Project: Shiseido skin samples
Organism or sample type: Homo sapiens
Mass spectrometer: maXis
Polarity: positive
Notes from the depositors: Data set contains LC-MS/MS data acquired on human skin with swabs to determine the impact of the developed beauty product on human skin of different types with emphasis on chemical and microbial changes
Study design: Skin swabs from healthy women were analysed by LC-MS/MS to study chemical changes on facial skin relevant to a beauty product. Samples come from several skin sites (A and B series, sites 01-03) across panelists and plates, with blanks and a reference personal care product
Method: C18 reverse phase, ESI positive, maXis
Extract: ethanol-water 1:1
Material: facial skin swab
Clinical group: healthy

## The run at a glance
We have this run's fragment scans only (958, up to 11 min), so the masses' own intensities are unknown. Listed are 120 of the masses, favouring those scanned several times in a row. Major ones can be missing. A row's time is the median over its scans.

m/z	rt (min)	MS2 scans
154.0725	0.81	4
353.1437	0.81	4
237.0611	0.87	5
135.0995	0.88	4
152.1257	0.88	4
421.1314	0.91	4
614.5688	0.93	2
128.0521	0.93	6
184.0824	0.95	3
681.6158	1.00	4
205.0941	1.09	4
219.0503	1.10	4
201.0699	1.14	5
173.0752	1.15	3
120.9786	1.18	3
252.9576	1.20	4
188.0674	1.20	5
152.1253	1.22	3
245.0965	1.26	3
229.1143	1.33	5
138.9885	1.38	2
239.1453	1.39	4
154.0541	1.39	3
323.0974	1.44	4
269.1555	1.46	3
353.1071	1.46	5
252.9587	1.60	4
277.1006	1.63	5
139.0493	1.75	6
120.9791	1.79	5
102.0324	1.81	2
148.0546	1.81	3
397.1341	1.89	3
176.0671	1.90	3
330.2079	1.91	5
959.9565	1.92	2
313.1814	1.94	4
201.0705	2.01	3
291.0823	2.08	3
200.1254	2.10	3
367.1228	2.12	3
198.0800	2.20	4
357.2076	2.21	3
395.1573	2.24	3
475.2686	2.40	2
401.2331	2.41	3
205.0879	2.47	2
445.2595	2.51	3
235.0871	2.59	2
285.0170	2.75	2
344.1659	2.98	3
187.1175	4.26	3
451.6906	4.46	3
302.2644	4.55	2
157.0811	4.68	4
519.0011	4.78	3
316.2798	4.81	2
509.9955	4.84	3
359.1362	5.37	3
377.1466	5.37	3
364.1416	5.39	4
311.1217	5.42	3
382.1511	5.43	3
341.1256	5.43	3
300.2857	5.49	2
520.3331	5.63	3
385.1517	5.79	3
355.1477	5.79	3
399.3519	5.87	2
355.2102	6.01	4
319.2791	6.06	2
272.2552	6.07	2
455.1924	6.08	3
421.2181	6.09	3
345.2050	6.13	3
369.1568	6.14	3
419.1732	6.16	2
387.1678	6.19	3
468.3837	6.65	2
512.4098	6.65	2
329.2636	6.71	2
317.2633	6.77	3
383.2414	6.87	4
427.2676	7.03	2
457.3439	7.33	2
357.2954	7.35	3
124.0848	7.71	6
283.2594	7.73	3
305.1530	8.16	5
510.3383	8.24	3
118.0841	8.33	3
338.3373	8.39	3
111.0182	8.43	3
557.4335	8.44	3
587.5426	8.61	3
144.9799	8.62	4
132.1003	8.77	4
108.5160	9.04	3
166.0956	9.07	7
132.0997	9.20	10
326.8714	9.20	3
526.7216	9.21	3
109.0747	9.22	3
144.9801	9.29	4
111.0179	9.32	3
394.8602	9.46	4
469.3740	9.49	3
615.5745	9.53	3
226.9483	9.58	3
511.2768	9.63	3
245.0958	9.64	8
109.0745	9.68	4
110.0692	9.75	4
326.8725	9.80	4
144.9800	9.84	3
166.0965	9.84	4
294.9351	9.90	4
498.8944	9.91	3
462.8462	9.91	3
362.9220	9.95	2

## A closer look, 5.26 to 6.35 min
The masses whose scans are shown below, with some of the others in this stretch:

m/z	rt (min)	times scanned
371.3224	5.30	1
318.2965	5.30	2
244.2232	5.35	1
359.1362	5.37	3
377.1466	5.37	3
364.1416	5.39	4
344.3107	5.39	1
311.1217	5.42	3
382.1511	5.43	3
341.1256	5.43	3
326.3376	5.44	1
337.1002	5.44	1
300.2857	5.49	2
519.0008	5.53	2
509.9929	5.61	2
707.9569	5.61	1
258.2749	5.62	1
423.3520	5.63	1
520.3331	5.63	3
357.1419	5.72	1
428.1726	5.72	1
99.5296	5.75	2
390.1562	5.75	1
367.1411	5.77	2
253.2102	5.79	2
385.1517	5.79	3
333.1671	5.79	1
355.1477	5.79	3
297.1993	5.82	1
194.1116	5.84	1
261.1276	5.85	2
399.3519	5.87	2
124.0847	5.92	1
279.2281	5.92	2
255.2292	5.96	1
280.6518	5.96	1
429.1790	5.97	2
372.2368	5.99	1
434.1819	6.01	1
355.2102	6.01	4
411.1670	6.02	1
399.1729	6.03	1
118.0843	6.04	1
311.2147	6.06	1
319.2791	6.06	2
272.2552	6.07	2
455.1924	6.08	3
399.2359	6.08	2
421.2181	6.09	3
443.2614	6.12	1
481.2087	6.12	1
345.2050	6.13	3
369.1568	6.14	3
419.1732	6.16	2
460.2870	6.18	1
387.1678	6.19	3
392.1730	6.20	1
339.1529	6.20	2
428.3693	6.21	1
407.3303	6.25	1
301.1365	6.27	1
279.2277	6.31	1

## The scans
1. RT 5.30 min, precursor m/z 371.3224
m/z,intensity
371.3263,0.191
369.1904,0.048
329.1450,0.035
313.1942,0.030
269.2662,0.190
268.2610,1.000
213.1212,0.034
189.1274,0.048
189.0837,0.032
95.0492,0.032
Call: Tentative composition C21H43N2O3+. This scan alone may not settle the call. Estimated probability 0.80.
Peak assignments: m/z 189.1274 C13H17O+; m/z 268.2610 C17H34NO+; m/z 371.3263 precursor

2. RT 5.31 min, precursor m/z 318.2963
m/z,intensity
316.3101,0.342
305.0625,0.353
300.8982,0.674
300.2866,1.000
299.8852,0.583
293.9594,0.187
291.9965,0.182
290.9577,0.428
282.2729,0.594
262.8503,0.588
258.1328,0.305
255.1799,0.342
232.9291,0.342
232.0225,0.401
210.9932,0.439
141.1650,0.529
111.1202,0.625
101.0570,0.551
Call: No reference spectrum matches. No formula scored well. Precursor loses H2O to 300.2866, 2 H2O to 282.2729. Low-mass fragments fit 141.1650 C10H21+.

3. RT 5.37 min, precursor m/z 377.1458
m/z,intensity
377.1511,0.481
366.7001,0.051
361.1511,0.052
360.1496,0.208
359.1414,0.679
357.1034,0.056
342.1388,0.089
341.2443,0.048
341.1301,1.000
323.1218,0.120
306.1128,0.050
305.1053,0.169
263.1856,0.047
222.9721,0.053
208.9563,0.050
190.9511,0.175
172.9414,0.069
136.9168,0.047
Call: Tentative composition C22H21N2O4+. This scan alone may not settle the call. Estimated probability 0.66.
Peak assignments: m/z 306.1128 C19H16NO3+ loss of C3H5NO; m/z 323.1218 C22H15N2O+ loss of 3 H2O; m/z 341.1301 C22H17N2O2+ loss of 2 H2O; m/z 359.1414 C22H19N2O3+ loss of H2O; m/z 377.1511 precursor
Candidates for C22H20N2O4 [M+H]+, with the chance of each: 2,5-bis(4-methylanilino)terephthalic acid, Cc1ccc(Nc2cc(C(=O)O)c(Nc3ccc(C)cc3)cc2C(=O)O)cc1 24%; 2,5-bis(2-methylanilino)terephthalic acid, Cc1ccccc1Nc1cc(C(=O)O)c(Nc2ccccc2C)cc1C(=O)O 6%; none of these 70%

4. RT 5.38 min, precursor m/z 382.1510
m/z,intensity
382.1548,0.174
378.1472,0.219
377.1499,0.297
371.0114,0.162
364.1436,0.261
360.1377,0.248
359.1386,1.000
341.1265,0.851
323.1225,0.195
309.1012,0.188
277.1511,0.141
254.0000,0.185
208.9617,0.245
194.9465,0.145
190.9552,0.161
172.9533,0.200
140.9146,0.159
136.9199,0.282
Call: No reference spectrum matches. No formula scored well. Precursor loses H2O to 364.1436.

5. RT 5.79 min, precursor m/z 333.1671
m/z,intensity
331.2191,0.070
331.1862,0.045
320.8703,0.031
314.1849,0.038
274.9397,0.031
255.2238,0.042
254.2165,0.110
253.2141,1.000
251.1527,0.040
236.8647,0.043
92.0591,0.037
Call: Tentatively C12-ae1s (tentative), CCCCCCCCCCCCOCCOS(=O)(=O)O or a related isomer (C14H30O5S, [M+Na]+). Estimated probability 0.51. Class: Organic sulfuric acids and derivatives. This scan alone may not settle the call.
Peak assignments: m/z 253.2141 C14H30NaO2+ loss of SO3

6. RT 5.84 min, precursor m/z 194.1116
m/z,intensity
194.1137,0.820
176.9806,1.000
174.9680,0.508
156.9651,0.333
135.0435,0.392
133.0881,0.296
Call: Likely inorganic or metal-containing ion. This scan alone may not settle the call. Estimated probability 0.73.

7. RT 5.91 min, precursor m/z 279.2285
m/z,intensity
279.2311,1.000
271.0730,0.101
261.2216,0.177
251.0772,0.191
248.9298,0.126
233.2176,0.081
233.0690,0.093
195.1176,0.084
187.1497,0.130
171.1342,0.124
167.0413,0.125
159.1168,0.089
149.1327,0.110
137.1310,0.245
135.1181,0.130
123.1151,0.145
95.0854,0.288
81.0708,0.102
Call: Tentatively Ethyl myristate, CCCCCCCCCCCCCC(=O)OCC or a related isomer (C16H32O2, [M+Na]+).

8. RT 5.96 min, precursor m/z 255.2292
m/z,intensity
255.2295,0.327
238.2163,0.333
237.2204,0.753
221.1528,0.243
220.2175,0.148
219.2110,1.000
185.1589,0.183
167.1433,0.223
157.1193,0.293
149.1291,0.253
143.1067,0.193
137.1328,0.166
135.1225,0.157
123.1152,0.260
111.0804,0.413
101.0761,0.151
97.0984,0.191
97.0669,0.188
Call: The ion is C16H31O2+. This scan alone may not settle the call. Estimated probability 0.96.
Peak assignments: m/z 111.0804 C7H11O+; m/z 123.1152 C9H15+; m/z 137.1328 C10H17+; m/z 143.1067 C8H15O2+; m/z 167.1433 C11H19O+ loss of C5H12O; m/z 219.2110 C16H27+ loss of 2 H2O; m/z 237.2204 C16H29O+ loss of H2O; m/z 255.2295 precursor

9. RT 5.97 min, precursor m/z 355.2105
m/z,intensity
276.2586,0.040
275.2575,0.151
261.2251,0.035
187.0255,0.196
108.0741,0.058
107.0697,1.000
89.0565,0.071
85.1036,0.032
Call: Likely 2-(2-dodecoxyethoxy)ethyl hydrogen sulfate, CCCCCCCCCCCCOCCOCCOS(=O)(=O)O or a close isomer (C16H34O6S, [M+H]+). Estimated probability 0.75. Class: Organic sulfuric acids and derivatives.
Peak assignments: m/z 107.0697 C4H11O3+; m/z 275.2575 C16H35O3+ loss of SO3

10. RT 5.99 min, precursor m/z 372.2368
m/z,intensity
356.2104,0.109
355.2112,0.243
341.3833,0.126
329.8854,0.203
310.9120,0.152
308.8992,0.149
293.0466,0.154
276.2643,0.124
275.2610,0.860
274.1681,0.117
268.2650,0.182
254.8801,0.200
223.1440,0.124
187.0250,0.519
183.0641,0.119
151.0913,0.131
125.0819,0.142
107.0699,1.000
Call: Appears at about the same time as scan 9, and together they fit one molecule, C16H34O6S, as [M+H]+ there and [M+NH4]+ here. Tentatively 2-(2-dodecoxyethoxy)ethyl hydrogen sulfate, CCCCCCCCCCCCOCCOCCOS(=O)(=O)O or a related isomer (C16H34O6S, [M+NH4]+). Estimated probability 0.61. Class: Organic sulfuric acids and derivatives.
Peak assignments: m/z 107.0699 C4H11O3+; m/z 275.2610 C16H35O3+ loss of H3NO3S; m/z 355.2112 C16H35O6S+ loss of NH3; m/z 356.2104 C15H34NO6S+ loss of CH4

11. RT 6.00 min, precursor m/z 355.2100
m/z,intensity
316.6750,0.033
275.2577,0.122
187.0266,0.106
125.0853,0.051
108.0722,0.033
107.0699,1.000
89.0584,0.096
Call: Likely 2-(2-dodecoxyethoxy)ethyl hydrogen sulfate, CCCCCCCCCCCCOCCOCCOS(=O)(=O)O or a close isomer (C16H34O6S, [M+H]+). Estimated probability 0.74. Class: Organic sulfuric acids and derivatives.
Peak assignments: m/z 89.0584 C4H9O2+; m/z 107.0699 C4H11O3+; m/z 187.0266 C4H11O6S+; m/z 275.2577 C16H35O3+ loss of SO3

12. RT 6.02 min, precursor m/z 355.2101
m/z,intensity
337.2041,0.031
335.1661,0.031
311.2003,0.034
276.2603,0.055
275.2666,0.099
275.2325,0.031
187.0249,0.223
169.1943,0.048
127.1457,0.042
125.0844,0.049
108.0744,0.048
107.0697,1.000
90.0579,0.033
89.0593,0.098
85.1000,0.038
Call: Likely 2-(2-dodecoxyethoxy)ethyl hydrogen sulfate, CCCCCCCCCCCCOCCOCCOS(=O)(=O)O or a close isomer (C16H34O6S, [M+H]+). Estimated probability 0.72. Class: Organic sulfuric acids and derivatives.
Peak assignments: m/z 89.0593 C4H9O2+; m/z 107.0697 C4H11O3+; m/z 169.1943 C12H25+

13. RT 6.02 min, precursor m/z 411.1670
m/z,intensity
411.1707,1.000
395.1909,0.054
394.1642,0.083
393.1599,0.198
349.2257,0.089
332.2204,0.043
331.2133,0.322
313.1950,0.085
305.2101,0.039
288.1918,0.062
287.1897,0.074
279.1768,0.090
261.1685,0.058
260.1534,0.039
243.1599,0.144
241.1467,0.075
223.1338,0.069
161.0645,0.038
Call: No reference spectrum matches. Candidate ion formulas, none certain: C17H33O7P2+, score 0.15. Precursor loses H2O to 393.1599, SO3 to 331.2133.

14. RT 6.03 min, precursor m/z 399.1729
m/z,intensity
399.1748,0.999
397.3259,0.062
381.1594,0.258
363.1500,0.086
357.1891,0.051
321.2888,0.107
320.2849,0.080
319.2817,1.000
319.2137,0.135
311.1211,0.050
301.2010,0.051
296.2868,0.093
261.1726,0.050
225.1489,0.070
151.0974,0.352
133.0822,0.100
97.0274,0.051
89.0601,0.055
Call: Appears at about the same time as scan 9, and together they fit one molecule, C16H34O6S, as [M+H]+ there and [M+2Na-H]+ here. Without that clue: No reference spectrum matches. No formula scored well. Precursor loses H2O to 381.1594, SO3 to 319.2137. Low-mass fragments fit 89.0601 C4H9O2+.

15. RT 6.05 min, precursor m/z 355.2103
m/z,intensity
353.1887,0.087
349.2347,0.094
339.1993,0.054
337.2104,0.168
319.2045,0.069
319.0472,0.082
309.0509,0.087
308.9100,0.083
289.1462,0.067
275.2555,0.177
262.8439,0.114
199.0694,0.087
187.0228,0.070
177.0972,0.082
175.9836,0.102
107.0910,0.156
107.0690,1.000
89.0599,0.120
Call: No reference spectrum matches. No formula scored well. Precursor loses SO3 to 275.2555. Low-mass fragments fit 107.0690 C4H11O3+, 89.0599 C4H9O2+.

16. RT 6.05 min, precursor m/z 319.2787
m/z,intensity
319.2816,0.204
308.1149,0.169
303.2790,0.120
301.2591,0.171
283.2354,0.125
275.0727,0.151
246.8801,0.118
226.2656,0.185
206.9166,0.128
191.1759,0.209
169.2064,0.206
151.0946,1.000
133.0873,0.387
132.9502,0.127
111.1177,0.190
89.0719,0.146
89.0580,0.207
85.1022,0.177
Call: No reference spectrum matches. No formula scored well. Low-mass fragments fit 111.1177 C8H15+, 89.0719 C3H9N2O+, 89.0580 C4H9O2+, 85.1022 C6H13+. Often a marker: 89.0580 (polyethylene glycol unit); isomers are possible.

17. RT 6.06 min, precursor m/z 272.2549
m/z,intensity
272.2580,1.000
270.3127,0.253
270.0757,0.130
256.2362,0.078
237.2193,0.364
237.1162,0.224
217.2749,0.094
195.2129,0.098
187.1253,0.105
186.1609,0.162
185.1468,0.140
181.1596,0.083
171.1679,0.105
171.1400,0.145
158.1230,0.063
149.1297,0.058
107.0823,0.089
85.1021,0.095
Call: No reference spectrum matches. No formula scored well. Precursor loses H2O + NH3 to 237.2193.

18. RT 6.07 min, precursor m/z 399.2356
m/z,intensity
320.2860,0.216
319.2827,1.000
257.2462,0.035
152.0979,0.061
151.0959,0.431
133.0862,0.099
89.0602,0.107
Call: Tentatively 2-[2-(2-dodecoxyethoxy)ethoxy]ethyl hydrogen sulfate, CCCCCCCCCCCCOCCOCCOCCOS(=O)(=O)O or a related isomer (C18H38O7S, [M+H]+). Estimated probability 0.56. Class: Organic sulfuric acids and derivatives.
Peak assignments: m/z 89.0602 C4H9O2+; m/z 133.0862 C6H13O3+; m/z 151.0959 C6H15O4+; m/z 319.2827 C18H39O4+ loss of SO3

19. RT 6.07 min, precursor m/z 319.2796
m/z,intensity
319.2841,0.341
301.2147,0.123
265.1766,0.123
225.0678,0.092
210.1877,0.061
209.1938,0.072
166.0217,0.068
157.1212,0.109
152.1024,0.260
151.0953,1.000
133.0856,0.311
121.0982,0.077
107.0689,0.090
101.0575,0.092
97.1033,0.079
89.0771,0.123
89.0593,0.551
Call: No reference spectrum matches. No formula scored well. Low-mass fragments fit 107.0689 C4H11O3+, 89.0593 C4H9O2+. Often a marker: 89.0593 (polyethylene glycol unit); isomers are possible.

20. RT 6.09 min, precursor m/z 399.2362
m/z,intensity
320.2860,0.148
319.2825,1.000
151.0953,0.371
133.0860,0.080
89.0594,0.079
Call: Tentatively 2-[2-(2-dodecoxyethoxy)ethoxy]ethyl hydrogen sulfate, CCCCCCCCCCCCOCCOCCOCCOS(=O)(=O)O or a related isomer (C18H38O7S, [M+H]+). Estimated probability 0.56. Class: Organic sulfuric acids and derivatives.
Peak assignments: m/z 89.0594 C4H9O2+; m/z 133.0860 C6H13O3+; m/z 151.0953 C6H15O4+; m/z 319.2825 C18H39O4+ loss of SO3

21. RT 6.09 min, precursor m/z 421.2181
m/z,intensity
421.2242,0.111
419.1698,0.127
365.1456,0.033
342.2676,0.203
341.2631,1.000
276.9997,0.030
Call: Elutes with scan 18, and the two masses fit one molecule, C18H38O7S, as [M+H]+ there and [M+Na]+ here. That would make the ion C18H38NaO7S+.
Peak assignments: m/z 341.2631 C18H38NaO4+ loss of SO3; m/z 421.2242 precursor
Candidates for C18H38O7S [M+Na]+, with the chance of each: 2-[2-(2-dodecoxyethoxy)ethoxy]ethyl hydrogen sulfate, CCCCCCCCCCCCOCCOCCOCCOS(=O)(=O)O 38%; none of these 62%

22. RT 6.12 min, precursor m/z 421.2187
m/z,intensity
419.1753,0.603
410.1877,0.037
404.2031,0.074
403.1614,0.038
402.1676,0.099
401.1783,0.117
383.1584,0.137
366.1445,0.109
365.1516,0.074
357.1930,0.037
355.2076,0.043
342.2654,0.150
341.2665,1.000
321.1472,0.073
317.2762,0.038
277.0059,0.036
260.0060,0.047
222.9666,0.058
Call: Comes out with scan 18, and the two masses fit one molecule, C18H38O7S, as [M+H]+ there and [M+Na]+ here. The ion is then C18H38NaO7S+.

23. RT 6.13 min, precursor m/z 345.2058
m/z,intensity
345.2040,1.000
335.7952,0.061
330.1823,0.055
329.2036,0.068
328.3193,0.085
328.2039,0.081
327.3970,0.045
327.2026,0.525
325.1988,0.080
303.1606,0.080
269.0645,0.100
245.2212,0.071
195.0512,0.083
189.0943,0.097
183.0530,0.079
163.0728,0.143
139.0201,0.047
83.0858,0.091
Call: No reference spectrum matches. No formula scored well. Precursor loses HF to 325.1988, C3H6 to 303.1606. Low-mass fragments fit 83.0858 C6H11+.

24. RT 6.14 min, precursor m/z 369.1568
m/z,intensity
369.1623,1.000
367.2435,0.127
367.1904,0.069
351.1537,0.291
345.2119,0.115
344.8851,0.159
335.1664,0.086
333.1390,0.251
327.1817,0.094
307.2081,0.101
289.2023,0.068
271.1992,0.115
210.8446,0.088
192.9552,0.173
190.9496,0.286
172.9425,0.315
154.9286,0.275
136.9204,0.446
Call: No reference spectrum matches. No formula scored well. Precursor loses H2S to 335.1664, SO3 to 289.2023.

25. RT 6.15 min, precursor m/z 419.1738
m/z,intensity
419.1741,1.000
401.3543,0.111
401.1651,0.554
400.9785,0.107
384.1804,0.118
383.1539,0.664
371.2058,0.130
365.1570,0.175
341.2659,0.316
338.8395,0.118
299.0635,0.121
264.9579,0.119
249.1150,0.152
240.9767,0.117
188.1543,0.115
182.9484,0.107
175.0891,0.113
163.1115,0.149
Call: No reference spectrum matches. No formula scored well. Precursor loses H2O to 401.1651, 2 H2O to 383.1539.

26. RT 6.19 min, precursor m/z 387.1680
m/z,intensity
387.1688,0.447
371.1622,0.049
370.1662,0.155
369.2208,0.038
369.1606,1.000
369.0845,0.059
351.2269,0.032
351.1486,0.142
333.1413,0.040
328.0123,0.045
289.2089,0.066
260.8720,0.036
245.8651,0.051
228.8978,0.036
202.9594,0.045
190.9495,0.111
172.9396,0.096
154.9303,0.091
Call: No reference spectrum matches. Candidate ion formulas, none certain: C17H28N2O6P+, score 0.59; C15H31O9S+, score 0.17. If right, neutral C17H27N2O6P, [M+H]+. Assuming C17H28N2O6P+: fragment formulas: 369.1606 C17H26N2O5P+, 351.1486 C17H24N2O4P+, 190.9495 C3N2O6P+. Precursor loses H2O to 369.1606, 2 H2O to 351.1486.

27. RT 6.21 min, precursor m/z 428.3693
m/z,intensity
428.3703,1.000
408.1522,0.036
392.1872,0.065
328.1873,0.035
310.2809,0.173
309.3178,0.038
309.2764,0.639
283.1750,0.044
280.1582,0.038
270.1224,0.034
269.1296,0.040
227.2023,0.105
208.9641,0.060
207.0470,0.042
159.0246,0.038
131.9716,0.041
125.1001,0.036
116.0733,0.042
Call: The ion is C25H50NO4+. This scan alone may not settle the call. Estimated probability 0.96.
Peak assignments: m/z 227.2023 C14H27O2+; m/z 309.2764 C20H37O2+; m/z 309.3178 C21H41O+; m/z 428.3703 precursor

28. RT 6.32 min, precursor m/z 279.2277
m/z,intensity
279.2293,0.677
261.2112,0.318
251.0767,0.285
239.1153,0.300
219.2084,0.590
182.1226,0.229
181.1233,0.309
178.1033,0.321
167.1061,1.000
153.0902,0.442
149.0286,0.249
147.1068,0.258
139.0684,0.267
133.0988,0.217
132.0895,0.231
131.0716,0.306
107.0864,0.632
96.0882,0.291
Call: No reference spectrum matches. No formula scored well. Precursor loses C2H4O2 to 219.2084.

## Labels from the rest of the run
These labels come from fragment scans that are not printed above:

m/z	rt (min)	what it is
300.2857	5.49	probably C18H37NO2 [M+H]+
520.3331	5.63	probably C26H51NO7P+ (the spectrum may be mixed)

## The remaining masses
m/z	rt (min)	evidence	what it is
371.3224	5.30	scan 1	tentatively C21H43N2O3+
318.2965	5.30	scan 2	unknown
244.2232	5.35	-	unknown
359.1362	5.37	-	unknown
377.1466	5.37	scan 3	tentatively C22H21N2O4+
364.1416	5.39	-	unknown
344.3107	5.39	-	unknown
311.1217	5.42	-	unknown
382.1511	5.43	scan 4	unknown
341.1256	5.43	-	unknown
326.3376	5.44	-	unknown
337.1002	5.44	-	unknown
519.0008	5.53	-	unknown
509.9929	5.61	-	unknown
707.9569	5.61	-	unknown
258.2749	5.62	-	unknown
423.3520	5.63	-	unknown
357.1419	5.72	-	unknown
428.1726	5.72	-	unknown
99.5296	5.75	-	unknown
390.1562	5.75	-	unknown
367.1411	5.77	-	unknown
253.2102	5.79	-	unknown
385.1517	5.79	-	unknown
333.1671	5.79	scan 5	tentatively C12-ae1s (tentative) or an isomer, C14H30O5S [M+Na]+, usually a lab contaminant
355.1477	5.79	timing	probably [M+2Na-H]+ of the molecule that gives 333.1671 (tentatively C12-ae1s (tentative) or an isomer), usually a lab contaminant
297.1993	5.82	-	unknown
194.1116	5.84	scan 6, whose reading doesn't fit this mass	unknown
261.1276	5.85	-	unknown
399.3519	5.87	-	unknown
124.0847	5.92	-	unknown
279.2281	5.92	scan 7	tentatively Ethyl myristate or an isomer, C16H32O2 [M+Na]+
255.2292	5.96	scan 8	probably C16H31O2+
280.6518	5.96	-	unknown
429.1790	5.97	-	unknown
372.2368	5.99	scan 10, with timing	probably [M+NH4]+ of the molecule that gives 355.2102 (likely 2-(2-dodecoxyethoxy)ethyl hydrogen sulfate or an isomer), usually a lab contaminant
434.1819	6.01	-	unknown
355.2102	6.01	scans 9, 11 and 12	likely 2-(2-dodecoxyethoxy)ethyl hydrogen sulfate or an isomer, C16H34O6S [M+H]+, usually a lab contaminant
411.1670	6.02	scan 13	unknown
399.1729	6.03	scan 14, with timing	probably [M+2Na-H]+ of the molecule that gives 355.2102 (likely 2-(2-dodecoxyethoxy)ethyl hydrogen sulfate or an isomer), usually a lab contaminant
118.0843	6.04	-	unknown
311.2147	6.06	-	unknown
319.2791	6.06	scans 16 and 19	unknown
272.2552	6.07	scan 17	unknown
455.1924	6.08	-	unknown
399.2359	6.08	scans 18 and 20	tentatively 2-[2-(2-dodecoxyethoxy)ethoxy]ethyl hydrogen sulfate or an isomer, C18H38O7S [M+H]+, usually a lab contaminant
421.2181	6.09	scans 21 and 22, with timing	probably [M+Na]+ of the molecule that gives 399.2359 (C18H38O7S), usually a lab contaminant
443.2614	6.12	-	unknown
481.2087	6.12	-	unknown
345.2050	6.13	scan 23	unknown
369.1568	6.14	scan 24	unknown
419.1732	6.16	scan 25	unknown
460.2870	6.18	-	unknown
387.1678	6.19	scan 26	unknown
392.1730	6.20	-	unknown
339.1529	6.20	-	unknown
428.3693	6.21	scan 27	probably C25H50NO4+
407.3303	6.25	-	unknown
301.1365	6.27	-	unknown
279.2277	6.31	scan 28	unknown

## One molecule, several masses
- At 5.79 min, 2 masses probably come from one molecule, tentatively C12-ae1s (tentative) or an isomer (C14H30O5S), usually a lab contaminant: 333.1671 [M+Na]+ and 355.1477 [M+2Na-H]+.
- At 6.01 min, 3 masses probably come from one molecule, likely 2-(2-dodecoxyethoxy)ethyl hydrogen sulfate or an isomer (C16H34O6S), usually a lab contaminant: 355.2102 [M+H]+, 372.2368 [M+NH4]+ and 399.1729 [M+2Na-H]+.
- At 6.08 min, 2 masses probably come from one molecule, tentatively 2-[2-(2-dodecoxyethoxy)ethoxy]ethyl hydrogen sulfate or an isomer (C18H38O7S), usually a lab contaminant: 399.2359 [M+H]+ and 421.2181 [M+Na]+.